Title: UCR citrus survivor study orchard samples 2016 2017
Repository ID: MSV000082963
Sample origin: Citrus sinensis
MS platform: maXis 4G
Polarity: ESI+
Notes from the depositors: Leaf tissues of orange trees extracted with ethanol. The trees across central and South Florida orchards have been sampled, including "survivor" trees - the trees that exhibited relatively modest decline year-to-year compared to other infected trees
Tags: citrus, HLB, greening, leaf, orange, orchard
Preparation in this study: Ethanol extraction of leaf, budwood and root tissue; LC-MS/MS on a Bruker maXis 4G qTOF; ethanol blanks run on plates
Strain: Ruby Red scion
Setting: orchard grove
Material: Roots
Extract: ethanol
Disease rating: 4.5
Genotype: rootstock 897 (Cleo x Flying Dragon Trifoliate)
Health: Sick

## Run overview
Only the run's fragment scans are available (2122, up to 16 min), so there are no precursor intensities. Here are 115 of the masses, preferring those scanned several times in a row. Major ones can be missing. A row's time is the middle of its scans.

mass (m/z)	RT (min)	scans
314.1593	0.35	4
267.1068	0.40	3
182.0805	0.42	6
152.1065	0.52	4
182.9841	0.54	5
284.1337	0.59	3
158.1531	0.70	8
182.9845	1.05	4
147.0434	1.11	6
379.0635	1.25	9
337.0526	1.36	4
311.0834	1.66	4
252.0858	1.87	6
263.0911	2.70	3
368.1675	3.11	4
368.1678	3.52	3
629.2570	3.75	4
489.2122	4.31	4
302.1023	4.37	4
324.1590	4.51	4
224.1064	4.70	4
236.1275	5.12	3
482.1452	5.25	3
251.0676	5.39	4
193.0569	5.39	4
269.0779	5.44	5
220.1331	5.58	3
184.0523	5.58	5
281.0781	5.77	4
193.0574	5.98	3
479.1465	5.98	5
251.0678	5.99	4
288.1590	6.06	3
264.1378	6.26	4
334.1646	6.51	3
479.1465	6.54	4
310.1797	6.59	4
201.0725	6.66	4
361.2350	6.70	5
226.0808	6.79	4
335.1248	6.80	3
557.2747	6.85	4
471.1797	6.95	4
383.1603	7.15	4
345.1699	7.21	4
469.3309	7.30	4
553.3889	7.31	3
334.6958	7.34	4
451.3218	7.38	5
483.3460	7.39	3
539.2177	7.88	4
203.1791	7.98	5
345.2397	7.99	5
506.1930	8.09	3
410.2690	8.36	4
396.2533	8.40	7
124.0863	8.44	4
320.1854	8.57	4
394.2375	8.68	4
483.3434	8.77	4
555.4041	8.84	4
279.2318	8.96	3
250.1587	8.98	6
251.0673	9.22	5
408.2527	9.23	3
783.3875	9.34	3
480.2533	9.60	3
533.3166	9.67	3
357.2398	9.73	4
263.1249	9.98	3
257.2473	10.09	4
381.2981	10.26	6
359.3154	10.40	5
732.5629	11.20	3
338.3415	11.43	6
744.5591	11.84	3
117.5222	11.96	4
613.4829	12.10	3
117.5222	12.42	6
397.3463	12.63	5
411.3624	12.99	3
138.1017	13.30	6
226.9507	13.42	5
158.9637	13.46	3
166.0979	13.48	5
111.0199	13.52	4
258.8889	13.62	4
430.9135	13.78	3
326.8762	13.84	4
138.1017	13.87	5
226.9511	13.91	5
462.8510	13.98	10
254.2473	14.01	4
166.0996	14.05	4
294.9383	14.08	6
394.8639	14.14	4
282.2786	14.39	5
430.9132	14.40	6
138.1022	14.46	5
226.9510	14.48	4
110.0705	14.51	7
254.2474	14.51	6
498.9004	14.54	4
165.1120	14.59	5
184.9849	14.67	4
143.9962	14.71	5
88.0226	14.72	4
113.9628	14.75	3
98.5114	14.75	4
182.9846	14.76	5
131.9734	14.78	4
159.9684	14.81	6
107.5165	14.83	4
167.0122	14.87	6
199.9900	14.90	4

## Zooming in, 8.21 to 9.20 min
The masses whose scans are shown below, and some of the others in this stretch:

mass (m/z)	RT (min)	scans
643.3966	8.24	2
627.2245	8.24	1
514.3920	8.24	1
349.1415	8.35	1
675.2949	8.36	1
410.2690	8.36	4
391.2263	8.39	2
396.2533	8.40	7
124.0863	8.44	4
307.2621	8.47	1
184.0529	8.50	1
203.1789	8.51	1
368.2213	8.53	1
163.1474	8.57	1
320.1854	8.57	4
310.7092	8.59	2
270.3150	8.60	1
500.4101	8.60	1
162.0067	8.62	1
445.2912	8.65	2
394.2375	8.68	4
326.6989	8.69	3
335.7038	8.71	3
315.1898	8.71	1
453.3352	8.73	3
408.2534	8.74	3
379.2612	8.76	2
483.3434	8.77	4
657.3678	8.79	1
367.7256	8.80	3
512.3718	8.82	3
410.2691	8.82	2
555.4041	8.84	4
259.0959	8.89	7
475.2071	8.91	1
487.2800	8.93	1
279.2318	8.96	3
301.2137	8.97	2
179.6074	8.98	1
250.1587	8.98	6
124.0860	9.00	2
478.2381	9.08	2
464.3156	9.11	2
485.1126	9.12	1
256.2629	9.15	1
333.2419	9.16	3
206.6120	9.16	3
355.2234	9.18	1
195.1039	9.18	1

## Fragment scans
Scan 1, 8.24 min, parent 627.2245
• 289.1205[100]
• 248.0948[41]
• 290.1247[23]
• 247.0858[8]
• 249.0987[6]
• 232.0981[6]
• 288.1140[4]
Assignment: Ranked ion formulas (unconfirmed): C24H39N2O17+ 0.13.

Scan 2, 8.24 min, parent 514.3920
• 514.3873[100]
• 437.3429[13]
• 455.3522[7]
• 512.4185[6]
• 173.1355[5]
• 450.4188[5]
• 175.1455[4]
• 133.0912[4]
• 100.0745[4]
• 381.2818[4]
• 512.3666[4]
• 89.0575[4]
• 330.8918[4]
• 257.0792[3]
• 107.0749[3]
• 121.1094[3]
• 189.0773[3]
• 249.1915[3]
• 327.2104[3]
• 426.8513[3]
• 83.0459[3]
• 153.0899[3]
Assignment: Tentative composition C32H52NO4+. This scan alone may not settle the call.

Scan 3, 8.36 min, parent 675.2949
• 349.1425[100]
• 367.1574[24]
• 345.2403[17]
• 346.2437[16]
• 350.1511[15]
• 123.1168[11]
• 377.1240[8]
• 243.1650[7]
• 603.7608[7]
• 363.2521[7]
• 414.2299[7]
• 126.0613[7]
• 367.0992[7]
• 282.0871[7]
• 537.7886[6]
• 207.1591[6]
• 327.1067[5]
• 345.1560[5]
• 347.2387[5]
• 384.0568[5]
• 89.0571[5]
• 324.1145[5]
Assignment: Tentative composition C40H44NaO8+. This scan alone may not settle the call.
Peak assignments:
  377.1240 C19H21O8+
  327.1067 C15H19O8+
  207.1591 C10H23O4+
  123.1168 C9H15+

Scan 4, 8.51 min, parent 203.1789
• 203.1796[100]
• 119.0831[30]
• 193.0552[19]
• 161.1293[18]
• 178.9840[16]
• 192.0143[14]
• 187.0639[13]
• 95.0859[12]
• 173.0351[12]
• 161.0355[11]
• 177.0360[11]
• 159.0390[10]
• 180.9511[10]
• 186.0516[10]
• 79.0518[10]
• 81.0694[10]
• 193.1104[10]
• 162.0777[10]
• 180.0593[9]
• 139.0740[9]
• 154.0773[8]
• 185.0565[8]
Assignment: Tentative composition C15H23+. Some main peaks are unassigned, so the spectrum may be mixed.

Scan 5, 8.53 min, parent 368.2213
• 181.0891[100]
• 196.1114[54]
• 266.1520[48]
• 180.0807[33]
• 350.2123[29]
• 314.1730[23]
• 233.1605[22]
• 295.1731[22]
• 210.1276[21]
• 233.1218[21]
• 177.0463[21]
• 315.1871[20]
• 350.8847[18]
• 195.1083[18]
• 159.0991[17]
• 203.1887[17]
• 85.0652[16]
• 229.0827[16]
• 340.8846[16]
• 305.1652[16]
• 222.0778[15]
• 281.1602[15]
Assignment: Tentative composition C23H30NO3+.

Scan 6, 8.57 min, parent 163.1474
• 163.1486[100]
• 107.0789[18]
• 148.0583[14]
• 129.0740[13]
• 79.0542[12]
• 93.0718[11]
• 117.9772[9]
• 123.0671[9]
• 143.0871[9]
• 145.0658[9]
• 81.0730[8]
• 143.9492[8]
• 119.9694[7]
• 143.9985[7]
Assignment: Tentative composition C12H19+. This scan alone may not settle the call.

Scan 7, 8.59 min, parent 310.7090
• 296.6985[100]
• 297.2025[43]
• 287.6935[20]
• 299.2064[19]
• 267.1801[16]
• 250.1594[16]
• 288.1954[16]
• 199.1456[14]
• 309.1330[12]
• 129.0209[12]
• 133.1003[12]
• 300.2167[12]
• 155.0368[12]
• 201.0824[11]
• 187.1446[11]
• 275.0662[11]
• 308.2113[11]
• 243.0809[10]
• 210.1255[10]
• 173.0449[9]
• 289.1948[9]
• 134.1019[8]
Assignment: Not annotated.

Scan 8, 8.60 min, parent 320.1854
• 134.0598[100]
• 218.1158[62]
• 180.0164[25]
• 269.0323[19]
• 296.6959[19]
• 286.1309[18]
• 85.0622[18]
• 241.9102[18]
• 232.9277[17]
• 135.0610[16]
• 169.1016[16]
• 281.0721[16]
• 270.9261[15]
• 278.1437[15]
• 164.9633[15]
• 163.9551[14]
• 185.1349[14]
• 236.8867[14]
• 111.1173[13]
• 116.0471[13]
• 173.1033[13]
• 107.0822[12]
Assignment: Tentative composition C18H26NO4+. Some main peaks are unassigned, so the spectrum may be mixed.

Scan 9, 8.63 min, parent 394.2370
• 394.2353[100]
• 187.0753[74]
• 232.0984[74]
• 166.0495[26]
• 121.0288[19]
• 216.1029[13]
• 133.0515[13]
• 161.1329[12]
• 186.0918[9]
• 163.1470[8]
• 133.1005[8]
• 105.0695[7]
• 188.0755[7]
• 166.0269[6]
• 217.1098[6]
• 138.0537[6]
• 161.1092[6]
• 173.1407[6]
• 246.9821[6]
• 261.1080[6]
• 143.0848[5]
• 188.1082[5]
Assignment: Ranked ion formulas (unconfirmed): C17H36N3O5S+ 0.08. By mass alone: 161.1329 C12H17+, 143.0848 C11H11+, 133.1005 C10H13+, 105.0695 C8H9+.

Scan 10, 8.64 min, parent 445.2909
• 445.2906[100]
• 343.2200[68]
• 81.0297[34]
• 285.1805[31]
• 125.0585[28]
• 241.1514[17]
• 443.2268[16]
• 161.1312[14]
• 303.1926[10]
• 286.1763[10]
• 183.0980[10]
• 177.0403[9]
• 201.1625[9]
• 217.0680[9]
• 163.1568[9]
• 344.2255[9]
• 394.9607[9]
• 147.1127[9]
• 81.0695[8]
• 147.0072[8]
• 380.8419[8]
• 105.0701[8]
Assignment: Tentative composition C27H41O5+. This scan alone may not settle the call. Some main peaks are unassigned, so the spectrum may be mixed.

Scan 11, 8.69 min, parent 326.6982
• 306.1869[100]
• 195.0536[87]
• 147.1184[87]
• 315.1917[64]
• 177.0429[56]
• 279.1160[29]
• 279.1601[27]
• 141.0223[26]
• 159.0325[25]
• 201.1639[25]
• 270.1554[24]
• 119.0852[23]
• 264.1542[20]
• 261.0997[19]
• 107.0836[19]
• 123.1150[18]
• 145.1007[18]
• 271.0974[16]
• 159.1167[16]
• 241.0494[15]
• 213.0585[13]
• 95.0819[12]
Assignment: By mass alone: 119.0852 C9H11+.

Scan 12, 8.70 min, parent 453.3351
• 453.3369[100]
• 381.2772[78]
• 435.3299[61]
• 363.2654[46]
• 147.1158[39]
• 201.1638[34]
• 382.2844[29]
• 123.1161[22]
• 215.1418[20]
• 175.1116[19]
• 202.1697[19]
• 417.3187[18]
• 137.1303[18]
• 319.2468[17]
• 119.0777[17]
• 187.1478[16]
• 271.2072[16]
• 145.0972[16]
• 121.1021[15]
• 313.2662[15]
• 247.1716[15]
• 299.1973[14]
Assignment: Tentative composition C30H45O3+.
Peak assignments:
  453.3369 precursor
  381.2772 C26H37O2+ (C4H8O lost)
  363.2654 C26H35O+ (C4H10O2 lost)
  299.1973 C20H27O2+ (C10H18O lost)
  215.1418 C15H19O+
  201.1638 C15H21+
  187.1478 C14H19+
  175.1116 C12H15O+
  147.1158 C11H15+
  123.1161 C9H15+

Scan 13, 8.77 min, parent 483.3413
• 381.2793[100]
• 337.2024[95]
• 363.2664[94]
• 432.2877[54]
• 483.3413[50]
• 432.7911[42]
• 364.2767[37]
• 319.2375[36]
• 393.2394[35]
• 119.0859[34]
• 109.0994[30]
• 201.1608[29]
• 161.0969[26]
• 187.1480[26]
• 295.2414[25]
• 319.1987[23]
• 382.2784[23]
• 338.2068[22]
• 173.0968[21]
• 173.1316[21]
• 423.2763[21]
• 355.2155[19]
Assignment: By mass alone: 173.1316 C13H17+, 119.0859 C9H11+.

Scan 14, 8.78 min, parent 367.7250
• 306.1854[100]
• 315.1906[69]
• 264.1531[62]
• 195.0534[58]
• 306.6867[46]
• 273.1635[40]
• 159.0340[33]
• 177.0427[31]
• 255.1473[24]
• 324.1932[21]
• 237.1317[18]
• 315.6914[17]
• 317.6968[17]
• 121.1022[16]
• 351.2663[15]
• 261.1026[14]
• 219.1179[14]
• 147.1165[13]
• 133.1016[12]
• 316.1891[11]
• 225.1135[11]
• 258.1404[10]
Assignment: By mass alone: 147.1165 C11H15+, 133.1016 C10H13+.

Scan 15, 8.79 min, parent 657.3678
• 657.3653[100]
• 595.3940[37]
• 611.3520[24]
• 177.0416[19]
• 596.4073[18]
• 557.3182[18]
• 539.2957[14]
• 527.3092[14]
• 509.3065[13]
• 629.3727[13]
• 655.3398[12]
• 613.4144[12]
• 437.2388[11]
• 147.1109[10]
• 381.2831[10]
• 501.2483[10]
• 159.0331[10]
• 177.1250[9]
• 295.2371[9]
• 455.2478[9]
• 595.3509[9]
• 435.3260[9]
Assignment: Mass differences fit CO to 629.3727. By mass alone: 147.1109 C6H15N2O2+.

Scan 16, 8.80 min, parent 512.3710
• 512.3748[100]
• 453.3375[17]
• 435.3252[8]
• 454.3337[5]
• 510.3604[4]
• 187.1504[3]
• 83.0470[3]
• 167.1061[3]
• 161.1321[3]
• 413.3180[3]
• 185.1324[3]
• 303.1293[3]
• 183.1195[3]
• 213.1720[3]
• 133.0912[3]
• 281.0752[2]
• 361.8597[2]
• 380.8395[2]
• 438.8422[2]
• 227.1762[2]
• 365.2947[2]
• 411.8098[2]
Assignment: By mass alone: 161.1321 C12H17+.

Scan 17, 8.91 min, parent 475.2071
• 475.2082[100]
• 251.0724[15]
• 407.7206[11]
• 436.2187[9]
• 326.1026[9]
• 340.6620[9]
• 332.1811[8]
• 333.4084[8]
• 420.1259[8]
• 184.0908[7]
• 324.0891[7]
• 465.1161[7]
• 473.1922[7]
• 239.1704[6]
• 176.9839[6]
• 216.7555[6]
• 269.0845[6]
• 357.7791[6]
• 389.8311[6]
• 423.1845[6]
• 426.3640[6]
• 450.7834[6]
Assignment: Tentative composition C27H32NaO6+. This ion alone may not settle the call.

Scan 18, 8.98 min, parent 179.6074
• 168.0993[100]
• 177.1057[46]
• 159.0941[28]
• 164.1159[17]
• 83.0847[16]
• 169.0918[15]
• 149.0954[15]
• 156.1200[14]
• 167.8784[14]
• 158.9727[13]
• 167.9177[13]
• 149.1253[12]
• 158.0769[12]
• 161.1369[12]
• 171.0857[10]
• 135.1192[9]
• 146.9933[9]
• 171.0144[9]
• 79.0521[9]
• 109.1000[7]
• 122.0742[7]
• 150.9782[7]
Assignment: No annotation.

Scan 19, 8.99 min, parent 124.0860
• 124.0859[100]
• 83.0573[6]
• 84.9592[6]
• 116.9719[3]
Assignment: Composition C6H10N3+; not identified further. This scan alone may not settle the call.

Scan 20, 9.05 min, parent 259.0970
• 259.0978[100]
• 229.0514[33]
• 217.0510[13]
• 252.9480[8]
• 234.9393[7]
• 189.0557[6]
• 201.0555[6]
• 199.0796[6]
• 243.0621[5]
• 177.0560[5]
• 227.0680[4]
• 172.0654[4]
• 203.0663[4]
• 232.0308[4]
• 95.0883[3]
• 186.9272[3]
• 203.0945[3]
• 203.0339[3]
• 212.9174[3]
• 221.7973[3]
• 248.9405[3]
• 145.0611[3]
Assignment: C15H15O4+; most likely C15H14O4 as [M+H]+. No structure assigned.

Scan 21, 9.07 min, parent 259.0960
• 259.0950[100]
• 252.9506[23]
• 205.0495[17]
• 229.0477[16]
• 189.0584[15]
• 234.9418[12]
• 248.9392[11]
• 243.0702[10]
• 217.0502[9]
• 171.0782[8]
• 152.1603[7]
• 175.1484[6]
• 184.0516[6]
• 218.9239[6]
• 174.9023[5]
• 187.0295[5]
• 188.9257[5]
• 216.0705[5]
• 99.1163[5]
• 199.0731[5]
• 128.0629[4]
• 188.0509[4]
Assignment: Tentative composition C15H15O4+.

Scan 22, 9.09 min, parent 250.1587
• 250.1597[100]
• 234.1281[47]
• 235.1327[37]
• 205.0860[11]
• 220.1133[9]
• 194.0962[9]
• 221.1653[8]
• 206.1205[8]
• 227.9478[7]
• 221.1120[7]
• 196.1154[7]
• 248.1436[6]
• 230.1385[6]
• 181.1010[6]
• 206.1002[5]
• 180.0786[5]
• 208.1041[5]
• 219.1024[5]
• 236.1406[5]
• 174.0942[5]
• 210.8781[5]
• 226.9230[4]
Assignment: C18H20N+; most likely C18H19N as [M+H]+. No structure assigned.
Peak assignments:
  250.1597 precursor
  236.1406 C17H18N+ (CH2 lost)
  234.1281 C17H16N+ (CH4 lost)
  194.0962 C14H12N+ (C4H8 lost)
  181.1010 C14H13+ (C4H7N lost)
  180.0786 C13H10N+ (C5H10 lost)

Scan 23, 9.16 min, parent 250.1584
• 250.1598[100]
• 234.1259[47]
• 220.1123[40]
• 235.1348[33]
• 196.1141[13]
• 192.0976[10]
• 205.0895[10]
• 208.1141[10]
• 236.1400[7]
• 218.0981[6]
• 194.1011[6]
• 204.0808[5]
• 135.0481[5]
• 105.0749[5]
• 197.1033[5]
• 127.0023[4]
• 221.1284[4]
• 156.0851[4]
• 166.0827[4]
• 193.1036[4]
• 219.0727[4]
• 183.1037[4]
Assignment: C18H20N+; most likely C18H19N as [M+H]+. No structure assigned. This scan alone may not settle the call.
Peak assignments:
  250.1598 precursor
  234.1259 C17H16N+ (CH4 lost)
  220.1123 C16H14N+ (C2H6 lost)

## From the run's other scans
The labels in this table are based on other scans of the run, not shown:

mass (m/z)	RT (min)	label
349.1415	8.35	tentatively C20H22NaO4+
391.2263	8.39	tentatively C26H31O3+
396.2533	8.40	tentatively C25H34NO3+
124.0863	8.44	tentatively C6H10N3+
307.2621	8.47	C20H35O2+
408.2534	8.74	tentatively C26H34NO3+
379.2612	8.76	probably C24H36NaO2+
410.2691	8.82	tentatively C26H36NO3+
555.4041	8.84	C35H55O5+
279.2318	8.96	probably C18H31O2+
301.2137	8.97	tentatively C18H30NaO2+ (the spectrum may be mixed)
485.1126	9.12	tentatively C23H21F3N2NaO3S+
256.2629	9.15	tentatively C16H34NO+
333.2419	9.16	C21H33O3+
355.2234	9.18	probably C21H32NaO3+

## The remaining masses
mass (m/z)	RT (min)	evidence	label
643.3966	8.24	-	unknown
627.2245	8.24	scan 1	unknown
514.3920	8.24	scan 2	tentatively C32H52NO4+
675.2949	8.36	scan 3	tentatively C40H44NaO8+
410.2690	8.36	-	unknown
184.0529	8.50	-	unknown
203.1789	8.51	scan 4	tentatively C15H23+ (the spectrum may be mixed)
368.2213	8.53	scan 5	tentatively C23H30NO3+
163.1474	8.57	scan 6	tentatively C12H19+
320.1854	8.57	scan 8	tentatively C18H26NO4+ (the spectrum may be mixed)
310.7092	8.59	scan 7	unknown
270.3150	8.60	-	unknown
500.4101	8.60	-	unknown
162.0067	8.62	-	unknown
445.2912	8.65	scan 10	tentatively C27H41O5+ (the spectrum may be mixed)
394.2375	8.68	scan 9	unknown
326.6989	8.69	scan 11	unknown
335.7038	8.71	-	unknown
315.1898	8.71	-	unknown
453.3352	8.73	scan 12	tentatively C30H45O3+
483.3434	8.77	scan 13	unknown
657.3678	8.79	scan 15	unknown
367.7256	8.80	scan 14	unknown
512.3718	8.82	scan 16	unknown
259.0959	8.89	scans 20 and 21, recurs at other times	probably C15H14O4 [M+H]+ (perhaps background, or a peak's tail)
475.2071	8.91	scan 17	tentatively C27H32NaO6+
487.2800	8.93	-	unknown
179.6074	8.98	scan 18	unknown
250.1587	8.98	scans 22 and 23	probably C18H19N [M+H]+
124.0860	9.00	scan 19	probably C6H10N3+
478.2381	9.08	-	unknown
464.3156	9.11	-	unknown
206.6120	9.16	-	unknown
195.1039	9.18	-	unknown